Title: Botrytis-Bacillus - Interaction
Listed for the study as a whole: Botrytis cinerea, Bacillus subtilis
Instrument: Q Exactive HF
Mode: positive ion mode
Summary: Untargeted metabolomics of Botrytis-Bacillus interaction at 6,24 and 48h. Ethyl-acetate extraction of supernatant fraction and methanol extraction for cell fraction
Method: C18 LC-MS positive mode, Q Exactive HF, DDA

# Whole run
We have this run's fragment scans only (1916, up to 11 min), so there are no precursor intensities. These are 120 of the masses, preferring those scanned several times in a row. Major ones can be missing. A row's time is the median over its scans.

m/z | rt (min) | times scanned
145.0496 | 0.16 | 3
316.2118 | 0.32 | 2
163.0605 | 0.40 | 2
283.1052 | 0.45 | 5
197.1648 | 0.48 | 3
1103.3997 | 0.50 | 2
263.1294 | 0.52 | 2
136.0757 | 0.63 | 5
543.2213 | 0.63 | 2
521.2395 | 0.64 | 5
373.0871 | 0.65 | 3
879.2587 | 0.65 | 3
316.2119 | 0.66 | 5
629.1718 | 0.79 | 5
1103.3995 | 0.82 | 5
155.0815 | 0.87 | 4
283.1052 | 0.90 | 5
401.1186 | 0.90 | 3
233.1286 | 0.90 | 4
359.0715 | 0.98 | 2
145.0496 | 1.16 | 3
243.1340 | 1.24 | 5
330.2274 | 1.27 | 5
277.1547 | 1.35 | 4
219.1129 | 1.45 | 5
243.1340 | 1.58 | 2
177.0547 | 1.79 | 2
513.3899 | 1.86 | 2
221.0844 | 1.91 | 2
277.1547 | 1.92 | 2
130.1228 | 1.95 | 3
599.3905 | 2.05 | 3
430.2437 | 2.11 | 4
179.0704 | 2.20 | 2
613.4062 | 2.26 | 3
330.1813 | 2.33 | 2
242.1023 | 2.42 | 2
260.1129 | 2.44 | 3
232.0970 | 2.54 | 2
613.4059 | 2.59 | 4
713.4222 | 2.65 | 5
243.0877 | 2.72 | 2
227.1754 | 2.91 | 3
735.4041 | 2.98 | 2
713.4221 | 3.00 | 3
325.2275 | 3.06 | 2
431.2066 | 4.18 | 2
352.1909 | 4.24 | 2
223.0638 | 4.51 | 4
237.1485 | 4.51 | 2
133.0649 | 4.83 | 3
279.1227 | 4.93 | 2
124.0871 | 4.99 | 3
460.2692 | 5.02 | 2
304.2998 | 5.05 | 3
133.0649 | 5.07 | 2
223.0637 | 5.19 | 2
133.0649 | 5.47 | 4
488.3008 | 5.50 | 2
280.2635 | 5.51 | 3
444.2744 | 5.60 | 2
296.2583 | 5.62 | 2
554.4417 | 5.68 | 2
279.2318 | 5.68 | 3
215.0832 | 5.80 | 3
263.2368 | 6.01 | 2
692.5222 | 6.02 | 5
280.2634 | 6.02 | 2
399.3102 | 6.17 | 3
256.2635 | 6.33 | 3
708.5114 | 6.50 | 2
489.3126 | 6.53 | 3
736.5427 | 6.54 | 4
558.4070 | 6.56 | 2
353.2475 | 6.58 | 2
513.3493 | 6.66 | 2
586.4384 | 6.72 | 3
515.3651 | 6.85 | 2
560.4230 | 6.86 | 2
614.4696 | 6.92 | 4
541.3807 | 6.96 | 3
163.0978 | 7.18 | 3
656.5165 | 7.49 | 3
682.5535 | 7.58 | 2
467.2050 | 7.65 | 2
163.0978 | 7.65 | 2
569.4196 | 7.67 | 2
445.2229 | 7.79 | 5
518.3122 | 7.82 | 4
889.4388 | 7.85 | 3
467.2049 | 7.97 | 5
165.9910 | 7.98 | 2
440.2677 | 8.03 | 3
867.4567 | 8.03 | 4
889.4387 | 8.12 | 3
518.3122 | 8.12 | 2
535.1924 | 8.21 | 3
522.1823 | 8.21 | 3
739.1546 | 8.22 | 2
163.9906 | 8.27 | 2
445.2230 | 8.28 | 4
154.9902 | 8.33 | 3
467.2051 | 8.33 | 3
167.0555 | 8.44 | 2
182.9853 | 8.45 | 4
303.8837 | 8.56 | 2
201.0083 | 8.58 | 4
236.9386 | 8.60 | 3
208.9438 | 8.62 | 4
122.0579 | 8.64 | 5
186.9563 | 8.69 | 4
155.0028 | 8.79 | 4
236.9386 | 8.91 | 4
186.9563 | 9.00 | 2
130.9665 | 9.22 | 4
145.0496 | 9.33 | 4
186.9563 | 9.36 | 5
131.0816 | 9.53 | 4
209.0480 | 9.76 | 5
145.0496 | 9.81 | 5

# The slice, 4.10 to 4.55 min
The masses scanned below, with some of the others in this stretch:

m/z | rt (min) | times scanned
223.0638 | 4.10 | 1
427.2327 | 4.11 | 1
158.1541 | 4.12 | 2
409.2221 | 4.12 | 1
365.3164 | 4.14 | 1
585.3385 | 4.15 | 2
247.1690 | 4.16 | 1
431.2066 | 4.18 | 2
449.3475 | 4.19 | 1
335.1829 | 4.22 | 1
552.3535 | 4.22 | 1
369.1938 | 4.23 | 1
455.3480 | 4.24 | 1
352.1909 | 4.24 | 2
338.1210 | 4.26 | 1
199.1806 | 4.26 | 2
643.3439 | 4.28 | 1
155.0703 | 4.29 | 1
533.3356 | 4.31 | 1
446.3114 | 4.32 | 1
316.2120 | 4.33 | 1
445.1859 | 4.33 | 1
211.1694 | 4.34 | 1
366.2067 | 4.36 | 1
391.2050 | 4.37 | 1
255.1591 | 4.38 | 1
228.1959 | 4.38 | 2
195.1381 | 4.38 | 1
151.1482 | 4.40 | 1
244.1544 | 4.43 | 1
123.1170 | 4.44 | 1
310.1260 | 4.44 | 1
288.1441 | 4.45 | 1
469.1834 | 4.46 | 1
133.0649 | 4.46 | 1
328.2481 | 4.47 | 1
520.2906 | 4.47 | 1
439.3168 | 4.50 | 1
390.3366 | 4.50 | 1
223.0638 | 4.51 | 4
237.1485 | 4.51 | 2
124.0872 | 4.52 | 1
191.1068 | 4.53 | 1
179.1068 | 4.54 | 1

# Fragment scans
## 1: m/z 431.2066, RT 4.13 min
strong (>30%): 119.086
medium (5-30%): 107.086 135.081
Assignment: Ion formula C24H31O7+; adduct and structure open.
Annotated peaks: 135.081 = C9H11O+; 119.086 = C9H11+; 107.086 = C8H11+

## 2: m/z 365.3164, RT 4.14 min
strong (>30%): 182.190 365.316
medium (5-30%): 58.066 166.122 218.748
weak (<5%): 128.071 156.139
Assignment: Likely formula C22H40N2O2 ([M+H]+, ion C22H41N2O2+).
Annotated peaks: 365.316 = C22H41N2O2+ (precursor); 182.190 = C12H24N+; 166.122 = C10H16NO+; 156.139 = C9H18NO+; 128.071 = C6H10NO2+; 58.066 = C3H8N+
Ranked candidates for C22H40N2O2 [M+H]+: CCCCCCN1C(=O)C2(CC(C)(C)NC(C)(C)C2)OC12CCCCC2: 25%; CC1(C)CC2(CC(C)(C)N1)OC1(CCCCCCCCCCC1)NC2=O: 23%; CCCCCCCCC1CC2(C1)NC(=O)C1(CC(C)(C)NC(C)(C)C1)O2: 6%; CC1(C)NCCC2(OC3(CCCCCCCCCCC3)NC2=O)C1(C)C: 5%; not listed: 41%

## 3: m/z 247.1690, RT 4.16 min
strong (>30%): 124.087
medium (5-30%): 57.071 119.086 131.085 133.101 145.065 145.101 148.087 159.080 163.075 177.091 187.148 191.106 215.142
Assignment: Best ion formula, uncertain: C16H23O2+.
Annotated peaks: 187.148 = C14H19+ loss of C2H4O2; 177.091 = C11H13O2+ loss of C5H10; 163.075 = C10H11O2+ loss of C6H12; 159.080 = C11H11O+ loss of C5H12O; 145.101 = C11H13+; 145.065 = C10H9O+; 133.101 = C10H13+; 131.085 = C10H11+; 119.086 = C9H11+; 57.071 = C4H9+

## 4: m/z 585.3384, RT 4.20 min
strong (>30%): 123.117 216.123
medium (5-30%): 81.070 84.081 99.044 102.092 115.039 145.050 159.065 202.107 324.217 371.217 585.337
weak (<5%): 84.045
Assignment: Best ion formula, uncertain: C29H49N2O10+.
Annotated peaks: 585.337 = C29H49N2O10+ (precursor); 371.217 = C18H31N2O6+; 324.217 = C18H30NO4+; 216.123 = C10H18NO4+; 202.107 = C9H16NO4+; 159.065 = C7H11O4+; 145.050 = C6H9O4+; 123.117 = C9H15+; 115.039 = C5H7O3+; 102.092 = C5H12NO+; 99.044 = C5H7O2+; 84.081 = C5H10N+; 84.045 = C4H6NO+; 81.070 = C6H9+

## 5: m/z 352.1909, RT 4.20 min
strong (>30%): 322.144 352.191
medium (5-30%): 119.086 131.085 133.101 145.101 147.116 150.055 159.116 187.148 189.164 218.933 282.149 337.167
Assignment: Ion formula C22H26NO3+; adduct and structure open.
Annotated peaks: 352.191 = C22H26NO3+ (precursor); 337.167 = C21H23NO3+•; 322.144 = C20H20NO3+ loss of C2H6; 282.149 = C18H20NO2+ loss of C4H6O; 189.164 = C14H21+; 187.148 = C14H19+; 159.116 = C12H15+; 150.055 = C8H8NO2+; 147.116 = C11H15+; 145.101 = C11H13+; 133.101 = C10H13+; 131.085 = C10H11+; 119.086 = C9H11+

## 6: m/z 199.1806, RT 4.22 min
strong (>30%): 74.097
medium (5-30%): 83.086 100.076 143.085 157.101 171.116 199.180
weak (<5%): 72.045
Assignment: [M+H]+ of C11H22N2O; a weak lead is 3-cyclohexyl-1,1-diethylurea, CCN(CC)C(=O)NC1CCCCC1 or something close to it. Class: Organic carbonic acids and derivatives.
Annotated peaks: 199.180 = C11H23N2O+ (precursor); 100.076 = C5H10NO+ loss of C6H13N; 83.086 = C6H11+; 74.097 = C4H12N+; 72.045 = C3H6NO+
Ranked candidates for C11H22N2O [M+H]+: 3-cyclohexyl-1,1-diethylurea, CCN(CC)C(=O)NC1CCCCC1: 27%; not listed: 73%

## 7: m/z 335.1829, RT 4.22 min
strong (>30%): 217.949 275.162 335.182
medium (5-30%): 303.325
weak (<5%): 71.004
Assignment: Best ion formula, uncertain: C17H28NaO5+.

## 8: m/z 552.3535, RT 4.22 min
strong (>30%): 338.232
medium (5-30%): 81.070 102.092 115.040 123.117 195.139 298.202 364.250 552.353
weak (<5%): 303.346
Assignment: Formula candidates: C30H50NO8+ 0.86. Under C30H50NO8+: assigned product ions: 364.250 C21H34NO4+, 338.232 C19H32NO4+, 298.202 C16H28NO4+, 195.139 C12H19O2+, 123.117 C9H15+, 115.040 C5H7O3+, 102.092 C5H12NO+, 81.070 C6H9+. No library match.

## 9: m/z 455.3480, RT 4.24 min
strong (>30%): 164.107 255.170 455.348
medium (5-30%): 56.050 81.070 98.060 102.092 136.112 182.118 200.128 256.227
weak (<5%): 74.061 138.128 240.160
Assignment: Ion formula C25H47N2O5+; adduct and structure open.
Annotated peaks: 455.348 = C25H47N2O5+ (precursor); 256.227 = C15H30NO2+; 255.170 = C13H23N2O3+; 240.160 = C13H22NO3+; 200.128 = C10H18NO3+; 182.118 = C10H16NO2+; 164.107 = C10H14NO+; 138.128 = C9H16N+; 136.112 = C9H14N+; 102.092 = C5H12NO+; 98.060 = C5H8NO+; 81.070 = C6H9+; 74.061 = C3H8NO+; 56.050 = C3H6N+

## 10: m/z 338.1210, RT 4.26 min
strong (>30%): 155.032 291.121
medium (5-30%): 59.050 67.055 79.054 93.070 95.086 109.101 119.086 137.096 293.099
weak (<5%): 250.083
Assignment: Likely formula C14H21NO7 ([M+Na]+, ion C14H21NNaO7+).
Annotated peaks: 293.099 = C13H18NaO6+ loss of CH3NO; 155.032 = C5H8NaO4+; 137.096 = C9H13O+; 119.086 = C9H11+; 109.101 = C8H13+; 95.086 = C7H11+; 93.070 = C7H9+; 79.054 = C6H7+; 67.055 = C5H7+; 59.050 = C3H7O+

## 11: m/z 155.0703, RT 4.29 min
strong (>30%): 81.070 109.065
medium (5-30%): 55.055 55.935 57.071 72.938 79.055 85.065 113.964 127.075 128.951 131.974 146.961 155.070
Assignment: Ion formula C8H11O3+; adduct and structure open.
Annotated peaks: 155.070 = C8H11O3+ (precursor); 127.075 = C7H11O2+ loss of CO; 109.065 = C7H9O+ loss of CH2O2; 85.065 = C5H9O+ loss of C3H2O2; 81.070 = C6H9+ loss of C2H2O3; 79.055 = C6H7+ loss of C2H4O3; 57.071 = C4H9+ loss of C4H2O3; 55.055 = C4H7+

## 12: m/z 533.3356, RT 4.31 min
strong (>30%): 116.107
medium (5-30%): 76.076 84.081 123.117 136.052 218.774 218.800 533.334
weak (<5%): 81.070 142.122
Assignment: By mass alone: 123.117 C9H15+, 116.107 C6H14NO+, 84.081 C5H10N+, 76.076 C3H10NO+. Formula candidates: C26H50N2O7P+ 0.33. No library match.

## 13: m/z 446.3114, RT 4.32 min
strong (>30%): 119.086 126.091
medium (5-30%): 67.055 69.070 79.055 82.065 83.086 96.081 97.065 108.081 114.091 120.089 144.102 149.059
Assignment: Formula candidates: C23H44NO7+ 0.87. Under C23H44NO7+: fragments: 144.102 C7H14NO2+, 126.091 C7H12NO+, 119.086 C9H11+, 114.091 C6H12NO+, 108.081 C7H10N+, 97.065 C6H9O+, 96.081 C6H10N+, 83.086 C6H11+, 82.065 C5H8N+, 79.055 C6H7+, 69.070 C5H9+, 67.055 C5H7+. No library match.

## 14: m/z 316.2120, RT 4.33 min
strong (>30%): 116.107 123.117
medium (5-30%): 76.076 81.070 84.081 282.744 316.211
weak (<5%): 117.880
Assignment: Likely formula C16H29NO5 ([M+H]+, ion C16H30NO5+).
Annotated peaks: 316.211 = C16H30NO5+ (precursor); 123.117 = C9H15+; 116.107 = C6H14NO+; 84.081 = C5H10N+; 81.070 = C6H9+; 76.076 = C3H10NO+
Ranked candidates for C16H29NO5 [M+H]+: CCCON1C(C)(C)CC(OC(=O)CCC(=O)O)CC1(C)C: 7%; COCCN1C(C)(C)CC(OC(=O)CCC(=O)O)CC1(C)C (in silico): 6%; not listed: 87%

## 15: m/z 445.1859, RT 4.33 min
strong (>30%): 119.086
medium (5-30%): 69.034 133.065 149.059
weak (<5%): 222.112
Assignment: Likely formula C24H28O8 ([M+H]+, ion C24H29O8+).
Annotated peaks: 149.059 = C9H9O2+; 133.065 = C9H9O+; 119.086 = C9H11+; 69.034 = C4H5O+

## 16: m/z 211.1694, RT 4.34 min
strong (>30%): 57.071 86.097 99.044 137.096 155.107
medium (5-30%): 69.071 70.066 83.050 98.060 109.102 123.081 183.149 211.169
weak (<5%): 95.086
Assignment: Losses from the precursor: C4H8 to 155.107. By mass alone: 155.107 C9H15O2+, 137.096 C9H13O+, 123.081 C8H11O+, 109.102 C8H13+, 99.044 C5H7O2+. Formula: undetermined. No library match.

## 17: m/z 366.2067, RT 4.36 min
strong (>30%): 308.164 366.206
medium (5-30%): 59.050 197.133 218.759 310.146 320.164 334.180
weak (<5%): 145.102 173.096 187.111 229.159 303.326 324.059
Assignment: Best ion formula, uncertain: C23H28NO3+.

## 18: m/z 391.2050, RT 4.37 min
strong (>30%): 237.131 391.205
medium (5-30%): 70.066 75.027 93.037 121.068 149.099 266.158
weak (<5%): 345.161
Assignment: Formula candidates: C21H31N2O3S+ 0.70. The first would be C21H30N2O3S as [M+H]+. Under C21H31N2O3S+: peaks explained: 266.158 C15H24NOS+, 237.131 C14H21OS+, 149.099 C7H17OS+, 121.068 C5H13OS+, 93.037 C3H9OS+, 75.027 C3H7S+, 70.066 C4H8N+. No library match.

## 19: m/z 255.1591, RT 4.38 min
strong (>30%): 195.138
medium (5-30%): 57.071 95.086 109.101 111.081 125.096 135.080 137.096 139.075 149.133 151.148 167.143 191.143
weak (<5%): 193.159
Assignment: Ion formula C14H23O4+; adduct and structure open.
Annotated peaks: 195.138 = C12H19O2+ loss of C2H4O2; 193.159 = C13H21O+ loss of CH2O3; 191.143 = C13H19O+ loss of CH2O2 + H2O; 167.143 = C11H19O+ loss of C3H4O3; 151.148 = C11H19+; 149.133 = C11H17+; 139.075 = C8H11O2+; 137.096 = C9H13O+; 135.080 = C9H11O+; 125.096 = C8H13O+; 111.081 = C7H11O+; 109.101 = C8H13+; 95.086 = C7H11+; 57.071 = C4H9+

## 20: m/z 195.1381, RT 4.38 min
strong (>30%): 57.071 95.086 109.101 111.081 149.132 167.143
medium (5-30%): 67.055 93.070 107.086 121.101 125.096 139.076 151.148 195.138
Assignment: Ion formula C12H19O2+; adduct and structure open.
Annotated peaks: 195.138 = C12H19O2+ (precursor); 167.143 = C11H19O+ loss of CO; 151.148 = C11H19+ loss of CO2; 149.132 = C11H17+ loss of CH2O2; 139.076 = C8H11O2+ loss of C4H8; 125.096 = C8H13O+ loss of C4H6O; 121.101 = C9H13+ loss of C3H6O2; 111.081 = C7H11O+ loss of C5H8O; 109.101 = C8H13+ loss of C4H6O2; 107.086 = C8H11+ loss of C4H8O2; 95.086 = C7H11+; 93.070 = C7H9+; 67.055 = C5H7+; 57.071 = C4H9+

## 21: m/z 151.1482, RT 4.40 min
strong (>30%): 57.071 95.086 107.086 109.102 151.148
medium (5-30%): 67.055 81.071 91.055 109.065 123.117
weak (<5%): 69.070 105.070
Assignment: Ion formula C11H19+; adduct and structure open.
Annotated peaks: 151.148 = C11H19+ (precursor); 123.117 = C9H15+ loss of C2H4; 109.102 = C8H13+ loss of C3H6; 107.086 = C8H11+ loss of C3H8; 95.086 = C7H11+ loss of C4H8; 81.071 = C6H9+ loss of C5H10; 69.070 = C5H9+ loss of C6H10; 67.055 = C5H7+ loss of C6H12; 57.071 = C4H9+ loss of C7H10

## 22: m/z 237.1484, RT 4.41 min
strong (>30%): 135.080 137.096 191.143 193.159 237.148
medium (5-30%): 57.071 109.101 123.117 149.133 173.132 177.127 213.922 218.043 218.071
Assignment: Ion formula C14H21O3+; adduct and structure open.
Annotated peaks: 237.148 = C14H21O3+ (precursor); 193.159 = C13H21O+ loss of CO2; 191.143 = C13H19O+ loss of CH2O2; 177.127 = C12H17O+ loss of C2H4O2; 173.132 = C13H17+ loss of CH2O2 + H2O; 149.133 = C11H17+ loss of C3H4O3; 137.096 = C9H13O+; 135.080 = C9H11O+; 123.117 = C9H15+; 109.101 = C8H13+; 57.071 = C4H9+

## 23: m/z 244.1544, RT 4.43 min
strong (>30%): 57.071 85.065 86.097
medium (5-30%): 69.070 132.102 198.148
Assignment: Ion formula C12H22NO4+; adduct and structure open. Class: Carboxylic acids and derivatives.
Annotated peaks: 132.102 = C6H14NO2+; 86.097 = C5H12N+; 85.065 = C5H9O+; 69.070 = C5H9+; 57.071 = C4H9+

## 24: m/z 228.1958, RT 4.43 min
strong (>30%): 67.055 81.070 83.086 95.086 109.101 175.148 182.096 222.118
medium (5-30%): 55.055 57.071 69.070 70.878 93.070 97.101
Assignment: Likely formula C13H22O2 ([M+NH4]+, ion C13H26NO2+).
Annotated peaks: 175.148 = C13H19+ loss of 2 H2O + NH3; 109.101 = C8H13+; 97.101 = C7H13+; 95.086 = C7H11+; 93.070 = C7H9+; 83.086 = C6H11+; 81.070 = C6H9+; 69.070 = C5H9+; 67.055 = C5H7+; 57.071 = C4H9+; 55.055 = C4H7+
Ranked candidates for C13H22O2 [M+NH4]+: [(5Z,9Z)-undeca-5,9-dienyl] acetate, CC=CCCC=CCCCCOC(C)=O: 11%; decyl prop-2-ynoate, C#CC(=O)OCCCCCCCCCC: 4%; not listed: 85%

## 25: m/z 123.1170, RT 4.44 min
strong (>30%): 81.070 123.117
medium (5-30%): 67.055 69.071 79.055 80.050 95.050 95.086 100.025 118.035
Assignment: Ion formula C9H15+; adduct and structure open.
Annotated peaks: 123.117 = C9H15+ (precursor); 95.086 = C7H11+ loss of C2H4; 81.070 = C6H9+ loss of C3H6; 79.055 = C6H7+ loss of C3H8; 69.071 = C5H9+ loss of C4H6; 67.055 = C5H7+ loss of C4H8

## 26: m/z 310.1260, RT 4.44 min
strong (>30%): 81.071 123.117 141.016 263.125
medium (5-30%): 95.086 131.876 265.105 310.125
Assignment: Best ion formula, uncertain: C13H21NNaO6+.
Annotated peaks: 310.125 = C13H21NNaO6+ (precursor); 265.105 = C12H18NaO5+ loss of CH3NO; 141.016 = C4H6NaO4+; 123.117 = C9H15+; 95.086 = C7H11+; 81.071 = C6H9+

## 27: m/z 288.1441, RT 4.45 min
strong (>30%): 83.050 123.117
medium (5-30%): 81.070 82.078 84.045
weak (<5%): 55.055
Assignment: Best ion formula, uncertain: C13H22NO6+.
Annotated peaks: 123.117 = C9H15+; 84.045 = C4H6NO+; 83.050 = C5H7O+; 81.070 = C6H9+; 55.055 = C4H7+

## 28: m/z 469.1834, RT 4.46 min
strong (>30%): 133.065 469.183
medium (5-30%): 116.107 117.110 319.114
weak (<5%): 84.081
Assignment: Ion formula C24H30NaO8+; adduct and structure open. This scan alone may not settle the call.
Annotated peaks: 469.183 = C24H30NaO8+ (precursor); 133.065 = C9H9O+

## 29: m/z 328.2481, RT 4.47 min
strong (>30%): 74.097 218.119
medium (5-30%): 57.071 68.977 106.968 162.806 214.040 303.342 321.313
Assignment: Likely formula C18H33NO4 ([M+H]+, ion C18H34NO4+). This scan alone may not settle the call.
Annotated peaks: 74.097 = C4H12N+; 57.071 = C4H9+

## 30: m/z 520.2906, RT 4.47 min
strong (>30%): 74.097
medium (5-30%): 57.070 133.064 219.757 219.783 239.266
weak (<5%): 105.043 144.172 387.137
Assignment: By mass alone: 74.097 C4H12N+, 57.070 C4H9+. Formula candidates: C28H42NO8+ 0.26. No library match.

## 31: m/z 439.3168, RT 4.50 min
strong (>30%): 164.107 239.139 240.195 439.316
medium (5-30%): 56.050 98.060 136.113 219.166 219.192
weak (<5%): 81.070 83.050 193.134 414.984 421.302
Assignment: Ion formula C24H43N2O5+; adduct and structure open.
Annotated peaks: 439.316 = C24H43N2O5+ (precursor); 239.139 = C12H19N2O3+; 193.134 = C11H17N2O+; 164.107 = C10H14NO+; 136.113 = C9H14N+; 98.060 = C5H8NO+; 83.050 = C5H7O+; 81.070 = C6H9+; 56.050 = C3H6N+

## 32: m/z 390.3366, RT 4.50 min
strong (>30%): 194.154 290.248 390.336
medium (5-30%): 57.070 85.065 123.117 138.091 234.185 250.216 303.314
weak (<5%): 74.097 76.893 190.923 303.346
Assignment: Likely formula C25H43NO2 ([M+H]+, ion C25H44NO2+).
Annotated peaks: 390.336 = C25H44NO2+ (precursor); 290.248 = C19H32NO+; 234.185 = C15H24NO+; 194.154 = C12H20NO+; 138.091 = C8H12NO+; 123.117 = C9H15+; 85.065 = C5H9O+; 74.097 = C4H12N+; 57.070 = C4H9+

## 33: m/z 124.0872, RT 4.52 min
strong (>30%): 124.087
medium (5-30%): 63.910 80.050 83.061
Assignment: Ion formula C6H10N3+; adduct and structure open.
Annotated peaks: 124.087 = C6H10N3+ (precursor); 83.061 = C4H7N2+ loss of C2H3N; 80.050 = C5H6N+ loss of CH4N2

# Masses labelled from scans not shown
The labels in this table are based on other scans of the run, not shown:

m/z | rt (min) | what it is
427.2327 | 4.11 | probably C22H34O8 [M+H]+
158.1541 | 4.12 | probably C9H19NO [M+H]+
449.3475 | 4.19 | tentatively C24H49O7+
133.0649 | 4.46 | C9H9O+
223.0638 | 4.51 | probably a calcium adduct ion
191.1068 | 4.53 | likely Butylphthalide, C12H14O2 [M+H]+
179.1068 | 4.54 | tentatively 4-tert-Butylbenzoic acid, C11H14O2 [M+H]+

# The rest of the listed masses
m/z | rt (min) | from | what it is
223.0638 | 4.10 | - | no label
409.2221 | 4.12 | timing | probably [M+H-H2O]+ of the molecule that gives 427.2327 (C22H34O8)
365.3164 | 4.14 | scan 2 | probably C22H40N2O2 [M+H]+
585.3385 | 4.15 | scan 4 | tentatively C29H49N2O10+
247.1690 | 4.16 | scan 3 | tentatively C16H23O2+
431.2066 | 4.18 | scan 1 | C24H31O7+
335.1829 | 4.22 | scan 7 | tentatively C17H28NaO5+
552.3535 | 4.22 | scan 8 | no label
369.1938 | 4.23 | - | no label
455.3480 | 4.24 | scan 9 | C25H47N2O5+
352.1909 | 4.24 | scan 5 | C22H26NO3+
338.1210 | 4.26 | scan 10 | probably C14H21NO7 [M+Na]+
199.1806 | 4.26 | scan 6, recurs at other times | tentatively 3-cyclohexyl-1,1-diethylurea or an isomer, C11H22N2O [M+H]+ (perhaps background, or a peak's tail)
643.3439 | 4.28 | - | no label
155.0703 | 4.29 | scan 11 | C8H11O3+
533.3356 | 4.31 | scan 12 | no label
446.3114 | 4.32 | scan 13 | no label
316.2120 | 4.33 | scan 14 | probably C16H29NO5 [M+H]+
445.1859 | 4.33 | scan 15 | probably C24H28O8 [M+H]+
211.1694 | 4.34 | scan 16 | no label
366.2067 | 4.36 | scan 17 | tentatively C23H28NO3+
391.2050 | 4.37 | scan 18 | no label
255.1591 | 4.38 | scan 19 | C14H23O4+
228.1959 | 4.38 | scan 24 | probably C13H22O2 [M+NH4]+
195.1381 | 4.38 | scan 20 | C12H19O2+
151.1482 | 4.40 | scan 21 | C11H19+
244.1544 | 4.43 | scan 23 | C12H22NO4+
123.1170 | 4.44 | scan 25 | C9H15+
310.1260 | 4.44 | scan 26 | tentatively C13H21NNaO6+
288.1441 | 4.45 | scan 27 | tentatively C13H22NO6+
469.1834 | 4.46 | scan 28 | probably C24H30NaO8+
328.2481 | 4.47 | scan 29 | probably C18H33NO4 [M+H]+
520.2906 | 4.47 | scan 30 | no label
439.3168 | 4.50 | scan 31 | C24H43N2O5+
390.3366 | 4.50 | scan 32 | probably C25H43NO2 [M+H]+
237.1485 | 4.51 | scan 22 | C14H21O3+
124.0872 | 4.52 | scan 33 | C6H10N3+

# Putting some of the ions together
- At 4.11 min, 2 masses probably come from one molecule, C22H34O8: 427.2327 [M+H]+ and 409.2221 [M+H-H2O]+.